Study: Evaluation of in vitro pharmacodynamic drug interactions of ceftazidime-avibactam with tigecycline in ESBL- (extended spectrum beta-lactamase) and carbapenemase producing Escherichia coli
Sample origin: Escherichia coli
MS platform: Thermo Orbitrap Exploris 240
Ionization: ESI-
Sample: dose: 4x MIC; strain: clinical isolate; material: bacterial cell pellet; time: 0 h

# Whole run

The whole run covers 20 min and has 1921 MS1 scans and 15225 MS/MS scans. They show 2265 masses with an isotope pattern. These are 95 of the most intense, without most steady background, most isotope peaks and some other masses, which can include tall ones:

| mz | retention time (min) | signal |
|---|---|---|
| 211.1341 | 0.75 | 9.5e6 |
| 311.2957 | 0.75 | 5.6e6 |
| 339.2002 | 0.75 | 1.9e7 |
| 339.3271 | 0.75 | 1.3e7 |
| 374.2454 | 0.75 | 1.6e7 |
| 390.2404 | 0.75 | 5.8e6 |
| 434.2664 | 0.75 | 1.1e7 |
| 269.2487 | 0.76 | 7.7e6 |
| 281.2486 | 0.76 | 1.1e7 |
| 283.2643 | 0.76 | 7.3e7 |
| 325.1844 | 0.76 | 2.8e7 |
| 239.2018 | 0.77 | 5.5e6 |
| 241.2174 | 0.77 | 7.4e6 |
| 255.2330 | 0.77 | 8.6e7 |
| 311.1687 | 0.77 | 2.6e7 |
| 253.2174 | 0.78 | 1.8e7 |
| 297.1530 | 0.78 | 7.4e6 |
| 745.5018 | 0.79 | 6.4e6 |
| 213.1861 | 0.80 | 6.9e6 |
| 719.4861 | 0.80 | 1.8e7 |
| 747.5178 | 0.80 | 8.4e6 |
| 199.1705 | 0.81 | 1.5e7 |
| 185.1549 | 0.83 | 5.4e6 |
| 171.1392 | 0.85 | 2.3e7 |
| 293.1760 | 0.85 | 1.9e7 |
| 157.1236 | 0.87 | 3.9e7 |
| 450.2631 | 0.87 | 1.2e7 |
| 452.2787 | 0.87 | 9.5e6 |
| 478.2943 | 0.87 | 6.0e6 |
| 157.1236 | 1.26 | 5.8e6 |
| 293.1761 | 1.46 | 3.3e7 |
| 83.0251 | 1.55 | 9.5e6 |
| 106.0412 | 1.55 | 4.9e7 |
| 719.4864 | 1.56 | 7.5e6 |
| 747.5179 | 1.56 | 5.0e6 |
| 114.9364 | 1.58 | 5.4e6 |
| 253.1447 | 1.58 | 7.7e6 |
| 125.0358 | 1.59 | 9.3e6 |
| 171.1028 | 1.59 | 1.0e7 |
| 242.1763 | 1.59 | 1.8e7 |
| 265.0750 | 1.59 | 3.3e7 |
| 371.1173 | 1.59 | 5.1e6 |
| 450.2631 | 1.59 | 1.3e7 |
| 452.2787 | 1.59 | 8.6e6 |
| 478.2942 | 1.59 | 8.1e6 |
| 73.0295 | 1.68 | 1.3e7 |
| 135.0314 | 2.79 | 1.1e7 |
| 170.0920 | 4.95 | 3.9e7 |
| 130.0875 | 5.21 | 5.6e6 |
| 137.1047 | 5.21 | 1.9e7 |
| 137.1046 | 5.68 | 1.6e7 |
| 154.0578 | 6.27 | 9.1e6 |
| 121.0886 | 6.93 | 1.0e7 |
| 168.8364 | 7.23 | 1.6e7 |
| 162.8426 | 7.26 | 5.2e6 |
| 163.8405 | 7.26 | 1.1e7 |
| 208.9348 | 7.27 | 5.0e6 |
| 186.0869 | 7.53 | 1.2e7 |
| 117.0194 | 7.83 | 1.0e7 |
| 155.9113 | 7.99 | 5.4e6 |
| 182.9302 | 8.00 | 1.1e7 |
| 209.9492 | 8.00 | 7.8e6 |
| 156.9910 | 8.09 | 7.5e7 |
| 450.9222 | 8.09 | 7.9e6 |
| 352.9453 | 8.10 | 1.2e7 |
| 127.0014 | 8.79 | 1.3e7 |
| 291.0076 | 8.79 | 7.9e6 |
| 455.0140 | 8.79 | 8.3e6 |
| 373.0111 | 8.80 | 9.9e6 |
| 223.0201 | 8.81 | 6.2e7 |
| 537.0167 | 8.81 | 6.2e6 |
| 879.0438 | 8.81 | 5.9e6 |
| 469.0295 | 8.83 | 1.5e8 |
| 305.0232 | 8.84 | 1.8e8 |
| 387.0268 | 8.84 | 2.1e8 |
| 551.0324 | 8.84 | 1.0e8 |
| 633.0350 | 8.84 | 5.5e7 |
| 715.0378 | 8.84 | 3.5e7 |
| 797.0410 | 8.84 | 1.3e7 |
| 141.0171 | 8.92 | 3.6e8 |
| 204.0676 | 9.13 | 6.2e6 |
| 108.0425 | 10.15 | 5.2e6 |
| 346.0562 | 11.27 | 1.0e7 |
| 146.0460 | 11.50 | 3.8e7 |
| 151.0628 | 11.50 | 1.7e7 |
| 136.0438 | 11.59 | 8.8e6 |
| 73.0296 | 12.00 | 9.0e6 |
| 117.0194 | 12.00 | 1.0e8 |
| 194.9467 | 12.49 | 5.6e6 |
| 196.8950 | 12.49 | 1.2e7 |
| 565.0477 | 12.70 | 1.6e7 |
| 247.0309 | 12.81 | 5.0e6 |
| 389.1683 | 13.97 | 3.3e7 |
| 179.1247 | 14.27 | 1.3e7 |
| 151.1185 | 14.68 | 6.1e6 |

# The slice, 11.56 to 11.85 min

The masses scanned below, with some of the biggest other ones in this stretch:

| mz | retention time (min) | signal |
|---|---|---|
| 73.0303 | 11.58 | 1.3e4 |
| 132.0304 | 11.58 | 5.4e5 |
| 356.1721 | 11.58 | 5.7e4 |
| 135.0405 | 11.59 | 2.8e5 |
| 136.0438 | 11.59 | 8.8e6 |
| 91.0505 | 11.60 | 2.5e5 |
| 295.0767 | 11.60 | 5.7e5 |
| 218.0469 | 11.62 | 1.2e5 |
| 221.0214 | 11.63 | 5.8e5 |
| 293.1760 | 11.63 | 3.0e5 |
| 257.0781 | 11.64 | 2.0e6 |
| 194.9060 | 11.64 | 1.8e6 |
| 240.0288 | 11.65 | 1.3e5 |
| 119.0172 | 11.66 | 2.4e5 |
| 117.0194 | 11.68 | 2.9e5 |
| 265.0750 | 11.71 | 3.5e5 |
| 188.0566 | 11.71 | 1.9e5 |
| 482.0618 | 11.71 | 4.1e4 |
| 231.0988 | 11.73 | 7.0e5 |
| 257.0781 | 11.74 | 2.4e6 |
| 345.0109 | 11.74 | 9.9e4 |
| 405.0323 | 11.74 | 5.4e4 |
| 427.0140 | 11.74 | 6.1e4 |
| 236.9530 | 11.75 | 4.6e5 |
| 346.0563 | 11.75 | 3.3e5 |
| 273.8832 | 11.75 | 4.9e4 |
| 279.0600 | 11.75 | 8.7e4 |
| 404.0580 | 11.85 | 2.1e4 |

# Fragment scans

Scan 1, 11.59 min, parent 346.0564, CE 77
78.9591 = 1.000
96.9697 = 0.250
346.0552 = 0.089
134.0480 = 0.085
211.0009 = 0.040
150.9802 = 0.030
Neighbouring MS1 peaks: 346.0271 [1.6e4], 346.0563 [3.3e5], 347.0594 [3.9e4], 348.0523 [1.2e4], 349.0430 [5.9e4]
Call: Level 2: adenosine 5'-monophosphate | C10H14N5O7P | [M-H]- | Nc1ncnc2c1ncn2C1OC(COP(=O)(O)O)C(O)C1O Could also be 3'-AMP (Nc1ncnc2c1ncn2C1OC(CO)C(OP(=O)(O)O)C1O).
Assigned peaks:
346.0552 precursor
150.9802 C3H4O5P-
96.9697 H2O4P-
78.9591 O3P-

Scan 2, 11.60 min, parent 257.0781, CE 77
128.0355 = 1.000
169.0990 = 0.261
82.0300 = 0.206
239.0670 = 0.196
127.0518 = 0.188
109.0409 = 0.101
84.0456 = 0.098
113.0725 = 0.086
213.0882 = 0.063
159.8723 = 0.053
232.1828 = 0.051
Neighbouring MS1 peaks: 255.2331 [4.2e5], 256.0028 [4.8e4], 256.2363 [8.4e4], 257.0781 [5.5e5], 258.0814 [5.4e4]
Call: The ion is C10H13N2O6-. Estimated probability 1.00. Class: Carboxylic acids and derivatives.
Assigned peaks:
239.0670 C10H11N2O5- loss of H2O
213.0882 C9H13N2O4- loss of CO2
169.0990 C8H13N2O2- loss of C2O4
128.0355 C5H6NO3-
127.0518 C5H7N2O2-
113.0725 C5H9N2O-
109.0409 C5H5N2O-
84.0456 C4H6NO-
82.0300 C4H4NO-

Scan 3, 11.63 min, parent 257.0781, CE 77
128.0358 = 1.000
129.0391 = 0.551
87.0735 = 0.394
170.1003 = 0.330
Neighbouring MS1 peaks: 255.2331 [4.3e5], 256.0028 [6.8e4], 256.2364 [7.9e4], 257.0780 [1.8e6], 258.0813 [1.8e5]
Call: The ion is C10H13N2O6-.

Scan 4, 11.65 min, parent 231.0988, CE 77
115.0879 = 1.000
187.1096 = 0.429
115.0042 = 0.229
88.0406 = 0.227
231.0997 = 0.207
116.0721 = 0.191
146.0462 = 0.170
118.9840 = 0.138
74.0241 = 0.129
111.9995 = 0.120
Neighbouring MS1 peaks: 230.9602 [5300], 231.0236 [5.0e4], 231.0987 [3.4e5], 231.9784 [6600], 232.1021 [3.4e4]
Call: The ion is C9H15N2O5-. Estimated probability 1.00.
Assigned peaks:
231.0997 precursor
187.1096 C8H15N2O3- loss of CO2
146.0462 C5H8NO4- loss of C4H7NO
116.0721 C5H10NO2-
115.0879 C5H11N2O-
115.0042 C4H3O4-
88.0406 C3H6NO2-
74.0241 C2H4NO2-

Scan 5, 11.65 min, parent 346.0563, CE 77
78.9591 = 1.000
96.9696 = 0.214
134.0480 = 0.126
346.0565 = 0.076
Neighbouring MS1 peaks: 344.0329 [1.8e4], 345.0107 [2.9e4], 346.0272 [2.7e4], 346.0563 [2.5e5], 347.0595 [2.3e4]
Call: Likely adenosine 5'-monophosphate, Nc1ncnc2c1ncn2C1OC(COP(=O)(O)O)C(O)C1O (C10H14N5O7P, [M-H]-). Estimated probability 0.86. Class: Purine nucleotides.
Assigned peaks:
346.0565 precursor
96.9696 H2O4P- dihydrogen phosphate
78.9591 O3P- metaphosphate
Ranked candidates for C10H14N5O7P [M-H]-:
adenosine 5'-monophosphate, Nc1ncnc2c1ncn2C1OC(COP(=O)(O)O)C(O)C1O, p=0.86
other, p=0.14

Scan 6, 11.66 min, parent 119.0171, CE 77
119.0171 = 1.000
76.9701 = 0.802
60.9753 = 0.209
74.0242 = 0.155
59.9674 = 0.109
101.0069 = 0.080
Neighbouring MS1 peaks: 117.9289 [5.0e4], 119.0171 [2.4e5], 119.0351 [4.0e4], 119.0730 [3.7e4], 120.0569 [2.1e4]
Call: Ion formula probably C4H7O2S-. Estimated probability 0.51. Class: Sulfonyls.
Assigned peaks:
119.0171 precursor
101.0069 C4H5OS- loss of H2O
76.9701 CHO2S- loss of C3H6
60.9753 CHOS- loss of C3H6O

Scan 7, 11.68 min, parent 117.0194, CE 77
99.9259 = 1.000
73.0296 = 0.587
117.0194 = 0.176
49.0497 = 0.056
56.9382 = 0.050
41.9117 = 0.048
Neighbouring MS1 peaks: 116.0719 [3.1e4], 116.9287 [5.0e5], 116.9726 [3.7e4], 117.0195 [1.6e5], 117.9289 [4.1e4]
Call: The ion is C4H5O4-. The spectrum may be mixed.

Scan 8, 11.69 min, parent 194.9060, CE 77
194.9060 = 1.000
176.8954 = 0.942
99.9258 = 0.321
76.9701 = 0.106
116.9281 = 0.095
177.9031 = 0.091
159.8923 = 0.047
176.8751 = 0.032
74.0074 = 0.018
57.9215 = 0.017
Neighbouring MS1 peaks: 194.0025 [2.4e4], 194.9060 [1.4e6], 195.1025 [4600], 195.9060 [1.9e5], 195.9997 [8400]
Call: Likely inorganic or metal-containing ion. Estimated probability 0.80.

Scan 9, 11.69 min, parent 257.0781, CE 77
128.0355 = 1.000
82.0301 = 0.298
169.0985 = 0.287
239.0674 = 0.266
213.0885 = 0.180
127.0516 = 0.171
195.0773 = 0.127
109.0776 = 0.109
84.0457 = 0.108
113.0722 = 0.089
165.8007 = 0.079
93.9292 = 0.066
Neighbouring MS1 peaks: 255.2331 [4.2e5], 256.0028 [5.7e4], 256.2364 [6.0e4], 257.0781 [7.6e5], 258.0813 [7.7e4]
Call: The ion is C10H13N2O6-. Estimated probability 1.00.
Assigned peaks:
239.0674 C10H11N2O5- loss of H2O
213.0885 C9H13N2O4- loss of CO2
195.0773 C9H11N2O3- loss of CH2O3
169.0985 C8H13N2O2- loss of C2O4
128.0355 C5H6NO3-
127.0516 C5H7N2O2-
113.0722 C5H9N2O-
109.0776 C6H9N2-
84.0457 C4H6NO-
82.0301 C4H4NO-

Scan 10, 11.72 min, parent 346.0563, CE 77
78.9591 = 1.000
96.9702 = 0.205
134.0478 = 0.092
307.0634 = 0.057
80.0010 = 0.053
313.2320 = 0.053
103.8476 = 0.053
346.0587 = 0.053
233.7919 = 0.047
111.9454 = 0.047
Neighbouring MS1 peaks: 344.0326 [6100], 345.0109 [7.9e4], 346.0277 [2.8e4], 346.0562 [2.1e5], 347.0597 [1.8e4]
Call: Likely adenosine 5'-monophosphate, Nc1ncnc2c1ncn2C1OC(COP(=O)(O)O)C(O)C1O (C10H14N5O7P, [M-H]-). Estimated probability 0.83.
Assigned peaks:
346.0587 precursor
134.0478 C5H4N5- deprotonated adenine
96.9702 H2O4P- dihydrogen phosphate
78.9591 O3P- metaphosphate
Ranked candidates for C10H14N5O7P [M-H]-:
adenosine 5'-monophosphate, Nc1ncnc2c1ncn2C1OC(COP(=O)(O)O)C(O)C1O, p=0.83
other, p=0.17

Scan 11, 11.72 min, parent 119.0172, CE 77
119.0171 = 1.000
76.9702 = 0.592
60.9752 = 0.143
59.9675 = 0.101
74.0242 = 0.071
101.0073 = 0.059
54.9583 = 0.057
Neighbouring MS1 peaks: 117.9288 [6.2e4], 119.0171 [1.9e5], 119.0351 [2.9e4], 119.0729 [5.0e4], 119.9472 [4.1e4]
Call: Ion formula probably C4H7O2S-. Estimated probability 0.51.
Assigned peaks:
119.0171 precursor
101.0073 C4H5OS- loss of H2O
76.9702 CHO2S- loss of C3H6
60.9752 CHOS- loss of C3H6O

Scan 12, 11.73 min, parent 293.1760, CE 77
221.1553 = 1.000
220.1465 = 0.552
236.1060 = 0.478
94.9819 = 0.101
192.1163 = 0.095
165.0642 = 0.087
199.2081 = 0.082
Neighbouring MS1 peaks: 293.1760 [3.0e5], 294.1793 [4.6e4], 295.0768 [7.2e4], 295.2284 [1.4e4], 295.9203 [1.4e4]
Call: The ion is best explained as C17H25O4-.
Assigned peaks:
236.1060 C13H16O4-•
221.1553 C14H21O2- loss of C3H4O2
220.1465 C14H20O2-•

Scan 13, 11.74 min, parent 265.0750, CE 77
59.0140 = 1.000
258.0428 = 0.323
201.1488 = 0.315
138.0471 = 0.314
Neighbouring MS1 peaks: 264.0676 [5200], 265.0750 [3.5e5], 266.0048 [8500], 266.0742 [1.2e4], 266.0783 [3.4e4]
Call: The ion is C10H17O6S-. A better scan would help confirm this. Estimated probability 0.92.
Assigned peaks:
59.0140 C2H3O2-

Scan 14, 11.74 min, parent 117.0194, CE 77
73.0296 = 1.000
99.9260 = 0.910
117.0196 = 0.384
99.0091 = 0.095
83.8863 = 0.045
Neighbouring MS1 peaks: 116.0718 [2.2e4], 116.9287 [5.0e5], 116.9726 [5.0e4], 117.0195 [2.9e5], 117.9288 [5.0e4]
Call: [M-H]- of C4H6O4; best candidate, uncertain: Succinic acid, O=C(O)CCC(=O)O. Estimated probability 0.60. The spectrum may be mixed.
Assigned peaks:
117.0196 precursor
99.0091 C4H3O3- loss of H2O
73.0296 C3H5O2- loss of CO2
Ranked candidates for C4H6O4 [M-H]-:
Succinic acid, O=C(O)CCC(=O)O, p=0.60
other, p=0.40

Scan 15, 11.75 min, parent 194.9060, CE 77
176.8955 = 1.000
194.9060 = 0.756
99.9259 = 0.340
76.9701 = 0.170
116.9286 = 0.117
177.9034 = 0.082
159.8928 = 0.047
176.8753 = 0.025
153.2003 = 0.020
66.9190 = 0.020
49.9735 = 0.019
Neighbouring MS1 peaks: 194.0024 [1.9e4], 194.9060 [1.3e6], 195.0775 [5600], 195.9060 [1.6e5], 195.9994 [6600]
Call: Likely inorganic or metal-containing ion. Estimated probability 0.80.

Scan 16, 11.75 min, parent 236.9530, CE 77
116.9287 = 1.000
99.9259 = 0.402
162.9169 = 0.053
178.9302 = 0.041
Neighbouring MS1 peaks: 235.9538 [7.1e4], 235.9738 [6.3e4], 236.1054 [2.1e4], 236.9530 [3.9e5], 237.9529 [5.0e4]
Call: Likely metal adduct ion. Estimated probability 0.53.

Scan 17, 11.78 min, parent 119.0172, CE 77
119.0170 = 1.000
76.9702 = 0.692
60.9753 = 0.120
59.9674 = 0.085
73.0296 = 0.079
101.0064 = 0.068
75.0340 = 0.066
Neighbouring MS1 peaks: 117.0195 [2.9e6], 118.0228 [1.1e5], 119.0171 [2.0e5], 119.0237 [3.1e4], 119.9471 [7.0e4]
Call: Ion formula probably C4H7O2S-. Estimated probability 0.51.
Assigned peaks:
119.0170 precursor
101.0064 C4H5OS- loss of H2O
76.9702 CHO2S- loss of C3H6
73.0296 C3H5O2- loss of CH2S
60.9753 CHOS- loss of C3H6O

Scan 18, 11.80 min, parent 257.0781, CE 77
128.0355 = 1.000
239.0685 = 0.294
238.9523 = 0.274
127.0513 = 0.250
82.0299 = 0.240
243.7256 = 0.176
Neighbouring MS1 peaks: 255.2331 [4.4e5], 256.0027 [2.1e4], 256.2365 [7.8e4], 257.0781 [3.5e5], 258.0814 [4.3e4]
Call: The ion is C10H13N2O6-. Estimated probability 1.00.
Assigned peaks:
239.0685 C10H11N2O5- loss of H2O
128.0355 C5H6NO3-
127.0513 C5H7N2O2-
82.0299 C4H4NO-

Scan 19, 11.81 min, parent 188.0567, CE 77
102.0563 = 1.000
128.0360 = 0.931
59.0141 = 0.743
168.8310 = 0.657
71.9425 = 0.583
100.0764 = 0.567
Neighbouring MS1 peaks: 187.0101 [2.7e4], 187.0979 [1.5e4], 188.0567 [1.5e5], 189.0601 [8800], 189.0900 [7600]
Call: The ion is C7H10NO5-. Estimated probability 1.00. Class: Carboxylic acids and derivatives.
Assigned peaks:
128.0360 C5H6NO3- loss of C2H4O2
102.0563 C4H8NO2- loss of C3H2O3
100.0764 C5H10NO- loss of C2O4
59.0141 C2H3O2-

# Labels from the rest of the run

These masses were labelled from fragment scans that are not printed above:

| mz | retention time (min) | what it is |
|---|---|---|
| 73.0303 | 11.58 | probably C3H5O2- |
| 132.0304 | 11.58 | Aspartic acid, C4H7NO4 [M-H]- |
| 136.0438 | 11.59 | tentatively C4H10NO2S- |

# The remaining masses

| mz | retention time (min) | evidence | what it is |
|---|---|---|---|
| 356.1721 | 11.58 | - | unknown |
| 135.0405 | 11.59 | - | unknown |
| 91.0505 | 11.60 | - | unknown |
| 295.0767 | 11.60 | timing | probably [2M+Na-2H]- of the molecule that gives 136.0438 (tentatively C4H11NO2S) |
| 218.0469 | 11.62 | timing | probably [M-H+CH3COONa]- of the molecule that gives 136.0438 (tentatively C4H11NO2S) |
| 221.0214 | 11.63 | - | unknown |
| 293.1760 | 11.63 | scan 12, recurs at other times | C17H25O4- (perhaps background, or a peak's tail) |
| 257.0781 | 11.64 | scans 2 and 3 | C10H13N2O6- |
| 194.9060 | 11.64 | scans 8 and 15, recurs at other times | probably an inorganic or metal-containing ion (perhaps background, or a peak's tail) |
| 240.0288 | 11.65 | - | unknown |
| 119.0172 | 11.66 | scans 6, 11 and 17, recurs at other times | tentatively C4H7O2S- (perhaps background, or a peak's tail) |
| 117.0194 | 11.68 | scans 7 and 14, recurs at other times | tentatively Succinic acid, C4H6O4 [M-H]- (the spectrum may be mixed) (perhaps background, or a peak's tail) |
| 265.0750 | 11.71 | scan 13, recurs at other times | probably C10H17O6S- (perhaps background, or a peak's tail) |
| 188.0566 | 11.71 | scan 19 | C7H10NO5-, which with 257.0781 and 279.0600 fits [M+CH3COO]- of C5H7NO3 |
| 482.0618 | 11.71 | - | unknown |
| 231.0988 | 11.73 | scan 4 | C9H15N2O5- |
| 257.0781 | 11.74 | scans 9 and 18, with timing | probably [2M-H]- of the molecule that gives 188.0566 (C5H7NO3) |
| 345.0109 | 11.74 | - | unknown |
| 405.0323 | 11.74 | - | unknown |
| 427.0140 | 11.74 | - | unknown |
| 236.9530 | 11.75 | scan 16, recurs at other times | probably a metal adduct ion (perhaps background, or a peak's tail) |
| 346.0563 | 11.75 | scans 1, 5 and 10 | putatively adenosine 5'-monophosphate or an isomer, C10H14N5O7P [M-H]- |
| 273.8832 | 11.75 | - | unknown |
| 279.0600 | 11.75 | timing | probably [2M+Na-2H]- of the molecule that gives 188.0566 (C5H7NO3) |
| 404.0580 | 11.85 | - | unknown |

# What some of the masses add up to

- At 11.59 min, 3 masses probably come from one molecule, C4H11NO2S: 136.0438 [M-H]-, 218.0469 [M-H+CH3COONa]- and 295.0767 [2M+Na-2H]-.
- At 11.71 min, 3 masses probably come from one molecule, C5H7NO3: 188.0566 [M+CH3COO]-, 257.0781 [2M-H]- and 279.0600 [2M+Na-2H]-.